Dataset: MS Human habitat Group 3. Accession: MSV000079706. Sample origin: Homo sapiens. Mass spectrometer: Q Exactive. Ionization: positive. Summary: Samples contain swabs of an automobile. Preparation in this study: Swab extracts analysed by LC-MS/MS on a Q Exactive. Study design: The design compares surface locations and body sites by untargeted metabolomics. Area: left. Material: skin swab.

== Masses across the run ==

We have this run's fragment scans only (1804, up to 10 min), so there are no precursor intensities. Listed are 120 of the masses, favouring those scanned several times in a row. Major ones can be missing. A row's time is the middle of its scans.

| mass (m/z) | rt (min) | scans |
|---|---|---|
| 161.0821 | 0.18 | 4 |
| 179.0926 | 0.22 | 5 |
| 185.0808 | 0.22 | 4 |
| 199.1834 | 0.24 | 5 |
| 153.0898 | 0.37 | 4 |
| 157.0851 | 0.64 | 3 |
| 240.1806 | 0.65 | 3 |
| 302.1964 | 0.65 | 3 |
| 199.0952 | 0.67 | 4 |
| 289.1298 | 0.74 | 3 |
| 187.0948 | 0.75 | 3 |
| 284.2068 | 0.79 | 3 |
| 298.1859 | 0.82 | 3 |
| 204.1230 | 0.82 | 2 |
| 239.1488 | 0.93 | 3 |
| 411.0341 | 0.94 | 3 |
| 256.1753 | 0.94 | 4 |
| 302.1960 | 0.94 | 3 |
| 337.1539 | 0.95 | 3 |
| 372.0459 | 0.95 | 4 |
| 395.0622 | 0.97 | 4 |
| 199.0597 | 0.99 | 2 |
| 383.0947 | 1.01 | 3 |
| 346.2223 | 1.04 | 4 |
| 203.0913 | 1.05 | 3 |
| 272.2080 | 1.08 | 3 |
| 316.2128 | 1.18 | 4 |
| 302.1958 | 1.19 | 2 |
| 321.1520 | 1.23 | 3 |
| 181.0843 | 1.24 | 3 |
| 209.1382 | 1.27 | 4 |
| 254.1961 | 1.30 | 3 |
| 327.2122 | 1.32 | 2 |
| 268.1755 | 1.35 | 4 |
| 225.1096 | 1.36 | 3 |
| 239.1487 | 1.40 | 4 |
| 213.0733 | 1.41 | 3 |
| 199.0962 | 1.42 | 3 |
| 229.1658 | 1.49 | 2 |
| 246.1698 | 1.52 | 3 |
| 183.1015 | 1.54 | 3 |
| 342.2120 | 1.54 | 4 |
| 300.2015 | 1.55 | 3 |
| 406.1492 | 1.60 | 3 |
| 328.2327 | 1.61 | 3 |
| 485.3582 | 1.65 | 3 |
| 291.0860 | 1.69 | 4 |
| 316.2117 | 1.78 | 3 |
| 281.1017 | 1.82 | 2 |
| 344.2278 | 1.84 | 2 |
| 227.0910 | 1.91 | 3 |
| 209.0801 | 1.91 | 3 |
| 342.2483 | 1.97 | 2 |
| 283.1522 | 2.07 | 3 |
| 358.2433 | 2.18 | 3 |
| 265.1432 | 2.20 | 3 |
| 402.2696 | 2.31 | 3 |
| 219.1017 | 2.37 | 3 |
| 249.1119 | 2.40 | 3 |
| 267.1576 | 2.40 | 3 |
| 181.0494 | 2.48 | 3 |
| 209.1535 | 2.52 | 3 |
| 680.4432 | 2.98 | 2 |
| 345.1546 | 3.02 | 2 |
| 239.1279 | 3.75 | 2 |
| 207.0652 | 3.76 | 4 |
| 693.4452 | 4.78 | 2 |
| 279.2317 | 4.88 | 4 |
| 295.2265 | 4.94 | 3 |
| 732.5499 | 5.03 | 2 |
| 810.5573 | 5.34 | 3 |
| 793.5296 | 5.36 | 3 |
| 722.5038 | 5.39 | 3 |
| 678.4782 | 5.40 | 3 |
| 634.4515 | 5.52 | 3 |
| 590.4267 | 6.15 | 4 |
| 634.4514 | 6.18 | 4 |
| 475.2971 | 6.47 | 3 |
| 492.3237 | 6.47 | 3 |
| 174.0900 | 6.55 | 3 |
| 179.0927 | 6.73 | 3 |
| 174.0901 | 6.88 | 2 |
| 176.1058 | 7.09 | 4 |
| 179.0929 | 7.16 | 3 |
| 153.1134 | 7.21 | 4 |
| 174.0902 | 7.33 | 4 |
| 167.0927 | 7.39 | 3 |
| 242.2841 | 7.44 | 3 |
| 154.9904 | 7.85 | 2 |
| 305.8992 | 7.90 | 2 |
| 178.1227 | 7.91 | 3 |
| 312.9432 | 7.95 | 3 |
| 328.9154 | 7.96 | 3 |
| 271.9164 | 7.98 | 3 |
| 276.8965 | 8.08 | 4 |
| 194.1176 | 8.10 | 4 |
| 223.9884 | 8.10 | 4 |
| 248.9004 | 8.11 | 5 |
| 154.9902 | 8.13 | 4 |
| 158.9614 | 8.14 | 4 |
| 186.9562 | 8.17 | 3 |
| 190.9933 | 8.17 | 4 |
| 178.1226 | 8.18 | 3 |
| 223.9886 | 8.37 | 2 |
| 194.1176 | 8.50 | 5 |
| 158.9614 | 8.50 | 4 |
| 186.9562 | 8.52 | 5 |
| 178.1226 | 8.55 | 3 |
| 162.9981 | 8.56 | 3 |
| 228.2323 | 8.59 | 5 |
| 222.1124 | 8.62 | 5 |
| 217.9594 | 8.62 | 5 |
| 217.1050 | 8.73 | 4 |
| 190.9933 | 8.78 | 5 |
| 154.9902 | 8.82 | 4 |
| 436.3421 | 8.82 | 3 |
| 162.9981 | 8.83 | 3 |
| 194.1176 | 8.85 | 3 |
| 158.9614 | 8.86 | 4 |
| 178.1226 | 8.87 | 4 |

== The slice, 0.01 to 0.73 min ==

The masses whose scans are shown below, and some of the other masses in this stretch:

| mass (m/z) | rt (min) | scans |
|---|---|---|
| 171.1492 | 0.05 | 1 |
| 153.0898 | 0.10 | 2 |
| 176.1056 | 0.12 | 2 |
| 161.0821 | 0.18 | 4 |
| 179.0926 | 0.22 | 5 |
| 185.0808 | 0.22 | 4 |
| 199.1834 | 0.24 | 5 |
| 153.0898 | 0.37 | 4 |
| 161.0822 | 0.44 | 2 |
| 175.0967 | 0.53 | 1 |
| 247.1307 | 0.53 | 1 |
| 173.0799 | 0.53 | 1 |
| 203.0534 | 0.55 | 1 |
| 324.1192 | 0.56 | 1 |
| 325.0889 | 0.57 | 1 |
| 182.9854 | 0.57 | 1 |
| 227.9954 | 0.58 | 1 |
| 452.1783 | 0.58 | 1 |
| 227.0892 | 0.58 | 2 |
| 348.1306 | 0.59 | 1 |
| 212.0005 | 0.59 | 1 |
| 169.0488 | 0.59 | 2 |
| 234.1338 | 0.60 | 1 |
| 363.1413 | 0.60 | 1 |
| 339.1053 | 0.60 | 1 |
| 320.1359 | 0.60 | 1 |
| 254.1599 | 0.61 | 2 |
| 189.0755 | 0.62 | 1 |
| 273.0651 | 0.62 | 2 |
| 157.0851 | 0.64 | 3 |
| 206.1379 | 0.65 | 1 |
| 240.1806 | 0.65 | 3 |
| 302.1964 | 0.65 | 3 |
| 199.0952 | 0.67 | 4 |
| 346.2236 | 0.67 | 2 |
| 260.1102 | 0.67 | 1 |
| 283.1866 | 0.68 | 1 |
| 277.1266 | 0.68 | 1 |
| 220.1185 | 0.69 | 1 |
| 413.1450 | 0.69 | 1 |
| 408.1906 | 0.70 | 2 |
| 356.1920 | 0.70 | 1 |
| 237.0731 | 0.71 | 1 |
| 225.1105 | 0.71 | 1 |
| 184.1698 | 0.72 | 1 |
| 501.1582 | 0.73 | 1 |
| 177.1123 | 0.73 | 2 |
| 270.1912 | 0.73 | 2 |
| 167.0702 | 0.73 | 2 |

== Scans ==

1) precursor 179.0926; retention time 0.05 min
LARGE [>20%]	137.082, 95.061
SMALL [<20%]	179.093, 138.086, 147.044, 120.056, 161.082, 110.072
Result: The ion is C8H11N4O+.
Annotated peaks:
95.061 C5H7N2+ (C3H4N2O lost)
137.082 C6H9N4+ (C2H2O lost)
179.093 precursor

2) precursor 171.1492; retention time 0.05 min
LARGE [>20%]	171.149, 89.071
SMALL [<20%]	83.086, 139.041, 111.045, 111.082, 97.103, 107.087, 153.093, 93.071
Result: Ion C9H19N2O+, likely [M+H]+ of C9H18N2O; structure open.
Annotated peaks:
83.086 C6H11+ (C3H8N2O lost)
89.071 C3H9N2O+ (C6H10 lost)
93.071 C7H9+
171.149 precursor
Candidates for C9H18N2O [M+H]+, with the chance of each:
3-Cyclohexyl-1,1-dimethylurea, CN(C)C(=O)NC1CCCCC1 0.25
1-Cyclohexyl-3-ethylurea, CCNC(=O)NC1CCCCC1 0.05
other 0.70

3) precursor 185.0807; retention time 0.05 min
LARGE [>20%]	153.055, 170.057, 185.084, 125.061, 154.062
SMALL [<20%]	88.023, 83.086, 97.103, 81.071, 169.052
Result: Ion C9H13O4+, likely [M+H]+ of C9H12O4; structure open. Class: Phenols.
Annotated peaks:
83.086 C6H11+ (C3H2O4 lost)
153.055 C8H9O3+ (CH4O lost)
154.062 C8H10O3+•
170.057 C8H10O4+•

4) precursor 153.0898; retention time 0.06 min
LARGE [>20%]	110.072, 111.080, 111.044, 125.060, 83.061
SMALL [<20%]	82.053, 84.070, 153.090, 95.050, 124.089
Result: Mass differences fit C2H4 to 125.060, C2H2O to 111.080. By mass alone: 125.060 C7H9O2+, 111.044 C6H7O2+, 110.072 C5H8N3+, 95.050 C6H7O+, 83.061 C4H7N2+. Commonly read as 110.072 (histidine immonium), though other structures fit. No confident formula. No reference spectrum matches.

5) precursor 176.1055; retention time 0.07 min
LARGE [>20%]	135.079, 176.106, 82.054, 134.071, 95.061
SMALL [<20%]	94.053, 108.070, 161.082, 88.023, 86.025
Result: By mass alone: 161.082 C8H9N4+, 134.071 C7H8N3+. No confident formula. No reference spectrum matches.

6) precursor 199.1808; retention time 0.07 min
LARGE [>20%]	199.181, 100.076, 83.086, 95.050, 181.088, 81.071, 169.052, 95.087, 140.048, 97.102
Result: Tentative composition C11H23N2O+. The call may need more than this one scan.

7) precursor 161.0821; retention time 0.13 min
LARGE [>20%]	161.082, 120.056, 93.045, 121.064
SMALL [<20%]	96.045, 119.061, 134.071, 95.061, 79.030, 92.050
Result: The ion is C8H9N4+.
Annotated peaks:
79.030 C4H3N2+ (C4H6N2 lost)
92.050 C6H6N+ (C2H3N3 lost)
93.045 C5H5N2+ (C3H4N2 lost)
95.061 C5H7N2+ (C3H2N2 lost)
119.061 C7H7N2+ (CH2N2 lost)
120.056 C6H6N3+ (C2H3N lost)
121.064 C6H7N3+•
134.071 C7H8N3+ (HCN lost)
161.082 precursor

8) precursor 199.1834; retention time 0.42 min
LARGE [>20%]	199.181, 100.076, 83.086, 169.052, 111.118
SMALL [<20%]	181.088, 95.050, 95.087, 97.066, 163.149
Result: No confident formula. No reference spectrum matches.

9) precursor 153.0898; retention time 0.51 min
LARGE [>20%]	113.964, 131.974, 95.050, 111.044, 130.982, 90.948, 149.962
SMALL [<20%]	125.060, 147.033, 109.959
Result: Mass differences fit C2H4 to 125.060, C3H6 to 111.044. By mass alone: 125.060 C7H9O2+, 111.044 C6H7O2+, 95.050 C6H7O+. No confident formula. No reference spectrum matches.

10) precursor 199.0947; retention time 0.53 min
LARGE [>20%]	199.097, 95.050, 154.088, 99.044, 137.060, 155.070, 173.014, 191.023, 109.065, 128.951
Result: Ion C10H15O4+, likely [M+H]+ of C10H14O4; structure open.
Annotated peaks:
95.050 C6H7O+ (C4H8O3 lost)
99.044 C5H7O2+ (C5H8O2 lost)
109.065 C7H9O+ (C3H6O3 lost)
137.060 C8H9O2+ (C2H6O2 lost)
155.070 C8H11O3+ (C2H4O lost)
199.097 precursor

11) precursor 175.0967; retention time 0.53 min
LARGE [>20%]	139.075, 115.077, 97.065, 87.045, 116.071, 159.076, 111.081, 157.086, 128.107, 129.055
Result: Ion C8H15O4+, likely [M+H]+ of C8H14O4; structure open.

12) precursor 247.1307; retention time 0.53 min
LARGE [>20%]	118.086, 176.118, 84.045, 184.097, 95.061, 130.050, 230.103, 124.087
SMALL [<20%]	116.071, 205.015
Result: By mass alone: 130.050 C5H8NO3+, 124.087 C6H10N3+, 118.086 C5H12NO2+, 116.071 C5H10NO2+, 95.061 C5H7N2+, 84.045 C4H6NO+. Commonly read as 84.045 (glutamate or glutamine fragment), though other structures fit. No confident formula. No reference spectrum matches.

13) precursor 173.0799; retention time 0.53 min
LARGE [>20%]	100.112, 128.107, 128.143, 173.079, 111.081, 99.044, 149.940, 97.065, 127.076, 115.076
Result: Mass differences fit CH2O2 to 127.076. By mass alone: 127.076 C7H11O2+, 115.076 C6H11O2+, 111.081 C7H11O+, 99.044 C5H7O2+, 97.065 C6H9O+. No confident formula. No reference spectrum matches.

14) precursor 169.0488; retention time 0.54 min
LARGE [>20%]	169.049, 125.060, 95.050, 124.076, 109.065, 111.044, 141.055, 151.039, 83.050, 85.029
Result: The ion at 85.029 would be the monomer if this is a proton-bound dimer. Mass differences fit H2O to 151.039, CO to 141.055, CO2 to 125.060, C2H2O3 to 95.050. By mass alone: 141.055 C7H9O3+, 125.060 C7H9O2+, 111.044 C6H7O2+, 109.065 C7H9O+, 95.050 C6H7O+, 85.029 C4H5O2+, 83.050 C5H7O+. No confident formula. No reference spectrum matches.

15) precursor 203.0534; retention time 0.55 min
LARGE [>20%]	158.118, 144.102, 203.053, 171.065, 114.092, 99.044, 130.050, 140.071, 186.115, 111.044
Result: By mass alone: 130.050 C5H8NO3+. No confident formula. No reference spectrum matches.

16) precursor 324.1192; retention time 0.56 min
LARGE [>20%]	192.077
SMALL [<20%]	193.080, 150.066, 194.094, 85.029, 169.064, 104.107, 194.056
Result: Mass differences fit C5H8O4 to 192.077. Ranked ion formulas (unconfirmed): C14H18N3O6+, score 0.55. If right, neutral C14H17N3O6, [M+H]+. Under C14H18N3O6+: assigned product ions: 192.077 C9H10N3O2+, 150.066 C7H8N3O+. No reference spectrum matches.

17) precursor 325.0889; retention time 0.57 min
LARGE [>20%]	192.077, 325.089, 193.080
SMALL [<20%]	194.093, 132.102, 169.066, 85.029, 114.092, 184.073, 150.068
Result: Tentative composition C13H18NaO8+. This scan alone may not settle the call.
Annotated peaks:
85.029 C4H5O2+
325.089 precursor

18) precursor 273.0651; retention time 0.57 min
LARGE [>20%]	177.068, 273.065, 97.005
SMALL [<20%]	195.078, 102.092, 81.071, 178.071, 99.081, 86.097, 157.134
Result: By mass alone: 102.092 C5H12NO+, 99.081 C6H11O+, 86.097 C5H12N+, 81.071 C6H9+. No confident formula. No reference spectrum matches.

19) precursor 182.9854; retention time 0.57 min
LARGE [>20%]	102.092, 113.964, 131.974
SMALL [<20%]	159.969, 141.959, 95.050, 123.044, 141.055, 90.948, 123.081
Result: Probably not a sample metabolite as such: iron adduct ion, FeC5H7N2O2+.

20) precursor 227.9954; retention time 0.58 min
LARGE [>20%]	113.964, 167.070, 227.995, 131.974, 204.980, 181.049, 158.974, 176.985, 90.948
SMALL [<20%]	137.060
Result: Probably not a sample metabolite as such: iron adduct ion, FeC7H10NO4+.

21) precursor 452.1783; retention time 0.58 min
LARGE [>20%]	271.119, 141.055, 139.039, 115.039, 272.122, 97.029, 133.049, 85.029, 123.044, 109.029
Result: [M+NH4]+ of C18H26O12; a weak lead is COc1cc(OC2OC(COC3OCC(O)(CO)C3O)C(O)C(O)C2O)ccc1O or something close to it.
Annotated peaks:
85.029 C4H5O2+
97.029 C5H5O2+
109.029 C6H5O2+
115.039 C5H7O3+
123.044 C7H7O2+
133.049 C5H9O4+
139.039 C7H7O3+
141.055 C7H9O3+
271.119 C13H19O6+ (C5H11NO6 lost)

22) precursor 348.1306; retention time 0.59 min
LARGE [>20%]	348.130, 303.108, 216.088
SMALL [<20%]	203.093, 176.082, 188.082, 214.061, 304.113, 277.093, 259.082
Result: Kinetin Riboside, OCC1OC(n2cnc3c(NCc4ccco4)ncnc32)C(O)C1O or a close isomer (C15H17N5O5, [M+H]+).
Annotated peaks:
176.082 C9H10N3O+ (C6H8N2O4 lost)
188.082 C10H10N3O+ (C5H8N2O4 lost)
214.061 C11H8N3O2+ (C4H10N2O3 lost)
216.088 C10H10N5O+ (C5H8O4 lost)
259.082 C12H11N4O3+ (C3H7NO2 lost)
277.093 C12H13N4O4+ (C3H5NO lost)
303.108 C14H15N4O4+ (CH3NO lost)
348.130 precursor
Candidates for C15H17N5O5 [M+H]+, with the chance of each:
Kinetin Riboside, OCC1OC(n2cnc3c(NCc4ccco4)ncnc32)C(O)C1O 0.48
CC#Cc1nc(N)c2c(C(N)=O)cn(C3OC(CO)C(O)C3O)c2n1 0.06
other 0.46

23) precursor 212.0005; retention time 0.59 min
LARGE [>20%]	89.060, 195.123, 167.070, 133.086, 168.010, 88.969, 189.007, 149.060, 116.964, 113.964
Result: Probably not a sample metabolite as such: iron adduct ion, FeC7H10NO3+. This scan alone may not settle the call.

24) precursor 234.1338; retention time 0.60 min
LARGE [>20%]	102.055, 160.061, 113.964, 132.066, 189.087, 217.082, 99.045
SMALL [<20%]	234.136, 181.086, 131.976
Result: The ion is C10H20NO5+.
Annotated peaks:
99.045 C5H7O2+ (C5H13NO3 lost)
102.055 C4H8NO2+ (C6H12O3 lost)
132.066 C5H10NO3+ (C5H10O2 lost)
160.061 C6H10NO4+ (C4H10O lost)
181.086 C10H13O3+ (2 H2O + NH3 lost)
234.136 precursor

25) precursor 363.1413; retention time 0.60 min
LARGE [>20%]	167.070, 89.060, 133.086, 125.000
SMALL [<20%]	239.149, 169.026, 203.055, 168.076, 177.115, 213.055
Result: Ion C12H28O10P+, likely [M+H]+ of C12H27O10P; structure open. Class: Organic phosphoric acids and derivatives.
Annotated peaks:
89.060 C4H9O2+
125.000 C2H6O4P+
167.070 C9H11O3+
169.026 C4H10O5P+ (C8H18O5 lost)
239.149 C10H23O6+ (C2H5O4P lost)
Candidates for C12H27O10P [M+H]+, with the chance of each:
hexaethylene glycol monophosphate, O=P(O)(O)OCCOCCOCCOCCOCCOCCO 0.45
bis[2-[2-(2-hydroxyethoxy)ethoxy]ethyl] hydrogen phosphate, O=P(O)(OCCOCCOCCO)OCCOCCOCCO 0.04
other 0.51

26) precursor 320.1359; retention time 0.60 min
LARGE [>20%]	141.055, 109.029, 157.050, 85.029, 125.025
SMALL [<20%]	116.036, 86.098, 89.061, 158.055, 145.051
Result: By mass alone: 145.051 C7H5N4+, 141.055 C7H9O3+, 109.029 C6H5O2+, 85.029 C4H5O2+. No confident formula. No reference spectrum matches.

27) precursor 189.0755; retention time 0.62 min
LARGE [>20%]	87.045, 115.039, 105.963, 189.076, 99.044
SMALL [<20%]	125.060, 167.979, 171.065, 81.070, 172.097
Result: The ion is C8H13O5+.
Annotated peaks:
81.070 C6H9+ (C2H4O5 lost)
87.045 C4H7O2+ (C4H6O3 lost)
99.044 C5H7O2+ (C3H6O3 lost)
115.039 C5H7O3+ (C3H6O2 lost)
125.060 C7H9O2+ (CH2O2 + H2O lost)
171.065 C8H11O4+ (H2O lost)
189.076 precursor

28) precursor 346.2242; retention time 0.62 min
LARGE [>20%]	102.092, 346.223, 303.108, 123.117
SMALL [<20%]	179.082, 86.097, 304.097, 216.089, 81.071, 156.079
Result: By mass alone: 123.117 C9H15+, 102.092 C5H12NO+, 86.097 C5H12N+. No confident formula. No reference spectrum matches.

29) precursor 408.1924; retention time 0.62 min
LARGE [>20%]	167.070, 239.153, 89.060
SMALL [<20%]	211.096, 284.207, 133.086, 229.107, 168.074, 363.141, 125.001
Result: By mass alone: 89.060 C4H9O2+. Commonly read as 89.060 (polyethylene glycol unit), though other structures fit. No confident formula. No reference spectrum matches.

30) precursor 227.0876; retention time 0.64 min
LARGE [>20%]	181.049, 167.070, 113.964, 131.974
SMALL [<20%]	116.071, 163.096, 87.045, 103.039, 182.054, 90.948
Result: By mass alone: 103.039 C4H7O3+, 87.045 C4H7O2+. No confident formula. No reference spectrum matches.

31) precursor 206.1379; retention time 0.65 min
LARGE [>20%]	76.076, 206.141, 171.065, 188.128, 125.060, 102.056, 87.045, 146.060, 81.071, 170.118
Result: Mass differences fit H2O to 188.128, 2 H2O to 170.118. By mass alone: 102.056 C4H8NO2+, 87.045 C4H7O2+, 76.076 C3H10NO+. No confident formula. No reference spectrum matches.

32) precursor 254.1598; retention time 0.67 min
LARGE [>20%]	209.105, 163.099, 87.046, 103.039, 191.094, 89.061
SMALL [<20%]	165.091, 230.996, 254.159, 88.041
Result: The ion is C10H24NO6+. This scan alone may not settle the call. Some main peaks are unassigned, so the spectrum may be mixed.

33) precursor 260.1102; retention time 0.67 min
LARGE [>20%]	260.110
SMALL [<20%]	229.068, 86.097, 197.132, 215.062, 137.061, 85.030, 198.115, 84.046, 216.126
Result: Mass differences fit CH5N to 229.068. By mass alone: 86.097 C5H12N+. Commonly read as 86.097 (leucine or isoleucine immonium), though other structures fit. No confident formula. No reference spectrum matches.

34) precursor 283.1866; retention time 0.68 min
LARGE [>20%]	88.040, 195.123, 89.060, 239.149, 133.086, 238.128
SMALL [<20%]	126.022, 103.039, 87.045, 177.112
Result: Mass differences fit C2H7N to 238.128. By mass alone: 103.039 C4H7O3+, 89.060 C4H9O2+, 87.045 C4H7O2+. Commonly read as 89.060 (polyethylene glycol unit), though other structures fit. Ranked ion formulas (unconfirmed): C11H27N2O6+, score 0.16. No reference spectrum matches.

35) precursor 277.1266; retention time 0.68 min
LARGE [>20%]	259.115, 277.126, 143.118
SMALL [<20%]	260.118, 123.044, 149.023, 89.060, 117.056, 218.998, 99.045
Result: Tentative composition C10H22NaO7+. This scan alone may not settle the call.
Annotated peaks:
89.060 C4H9O2+ (C6H13NaO5 lost)
123.044 C7H7O2+
259.115 C10H20NaO6+ (H2O lost)
277.126 precursor

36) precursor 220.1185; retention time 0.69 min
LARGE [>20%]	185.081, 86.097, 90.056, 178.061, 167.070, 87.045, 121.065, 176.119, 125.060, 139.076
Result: Tentative composition C9H18NO5+.
Annotated peaks:
86.097 C5H12N+ (C4H6O5 lost)
87.045 C4H7O2+ (C5H11NO3 lost)
90.056 C3H8NO2+ (C6H10O3 lost)
121.065 C8H9O+
125.060 C7H9O2+
139.076 C8H11O2+
167.070 C9H11O3+ (2 H2O + NH3 lost)
185.081 C9H13O4+ (H2O + NH3 lost)

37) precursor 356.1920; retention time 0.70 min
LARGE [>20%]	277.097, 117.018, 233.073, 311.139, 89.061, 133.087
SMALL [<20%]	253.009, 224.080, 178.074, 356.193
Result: Tentative composition C14H30NO9+. This scan alone may not settle the call. Some main peaks are unassigned, so the spectrum may be mixed.

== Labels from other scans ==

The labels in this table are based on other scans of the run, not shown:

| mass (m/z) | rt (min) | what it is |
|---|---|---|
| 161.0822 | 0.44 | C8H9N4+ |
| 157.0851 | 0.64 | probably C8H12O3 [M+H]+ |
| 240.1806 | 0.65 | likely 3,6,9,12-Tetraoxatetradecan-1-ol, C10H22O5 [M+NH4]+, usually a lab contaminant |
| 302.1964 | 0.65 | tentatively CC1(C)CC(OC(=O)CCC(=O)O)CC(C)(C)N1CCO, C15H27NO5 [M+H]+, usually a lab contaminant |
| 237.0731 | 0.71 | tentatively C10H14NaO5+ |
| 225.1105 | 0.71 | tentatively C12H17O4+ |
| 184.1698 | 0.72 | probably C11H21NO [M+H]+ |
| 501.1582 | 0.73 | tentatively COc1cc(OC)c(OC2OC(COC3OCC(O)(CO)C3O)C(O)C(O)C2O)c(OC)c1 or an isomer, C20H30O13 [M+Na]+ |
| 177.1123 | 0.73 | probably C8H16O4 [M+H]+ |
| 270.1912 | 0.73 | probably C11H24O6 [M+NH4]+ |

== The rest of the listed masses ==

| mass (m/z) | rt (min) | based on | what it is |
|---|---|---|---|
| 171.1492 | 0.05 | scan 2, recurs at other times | probably C9H18N2O [M+H]+ (perhaps background, or a peak's tail) |
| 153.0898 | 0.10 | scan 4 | not assigned |
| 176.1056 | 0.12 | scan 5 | not assigned |
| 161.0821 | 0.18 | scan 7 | C8H9N4+ |
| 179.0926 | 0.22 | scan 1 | C8H11N4O+ |
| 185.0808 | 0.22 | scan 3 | probably C9H12O4 [M+H]+ |
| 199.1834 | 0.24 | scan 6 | tentatively C11H23N2O+ |
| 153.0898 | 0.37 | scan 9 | not assigned |
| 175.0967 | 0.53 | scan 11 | probably C8H14O4 [M+H]+ |
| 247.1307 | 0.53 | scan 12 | not assigned |
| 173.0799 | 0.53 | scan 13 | not assigned |
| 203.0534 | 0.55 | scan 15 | not assigned |
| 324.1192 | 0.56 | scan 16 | not assigned |
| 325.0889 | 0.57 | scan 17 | tentatively C13H18NaO8+ |
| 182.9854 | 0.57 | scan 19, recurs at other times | probably an iron adduct ion (perhaps background, or a peak's tail) |
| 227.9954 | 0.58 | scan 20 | probably an iron adduct ion |
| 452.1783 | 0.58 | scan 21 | tentatively COc1cc(OC2OC(COC3OCC(O)(CO)C3O)C(O)C(O)C2O)ccc1O or an isomer, C18H26O12 [M+NH4]+ |
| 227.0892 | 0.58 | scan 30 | not assigned |
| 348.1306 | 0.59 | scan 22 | Kinetin Riboside or an isomer, C15H17N5O5 [M+H]+ |
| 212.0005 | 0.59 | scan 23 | probably an iron adduct ion |
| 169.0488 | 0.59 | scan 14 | not assigned |
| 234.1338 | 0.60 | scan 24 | C10H20NO5+ |
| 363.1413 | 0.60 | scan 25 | probably C12H27O10P [M+H]+ |
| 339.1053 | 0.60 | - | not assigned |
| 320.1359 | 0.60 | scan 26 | not assigned |
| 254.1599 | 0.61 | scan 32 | probably C10H24NO6+ (the spectrum may be mixed) |
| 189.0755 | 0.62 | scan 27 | C8H13O5+ |
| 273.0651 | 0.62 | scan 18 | not assigned |
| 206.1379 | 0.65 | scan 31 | not assigned |
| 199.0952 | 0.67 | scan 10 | probably C10H14O4 [M+H]+ |
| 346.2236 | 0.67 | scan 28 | not assigned |
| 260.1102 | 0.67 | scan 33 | not assigned |
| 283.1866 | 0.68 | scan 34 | not assigned |
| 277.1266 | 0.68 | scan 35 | tentatively C10H22NaO7+ |
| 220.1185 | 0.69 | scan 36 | tentatively C9H18NO5+ |
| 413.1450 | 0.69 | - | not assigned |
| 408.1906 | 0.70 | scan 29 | not assigned |
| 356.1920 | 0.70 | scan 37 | tentatively C14H30NO9+ (the spectrum may be mixed) |
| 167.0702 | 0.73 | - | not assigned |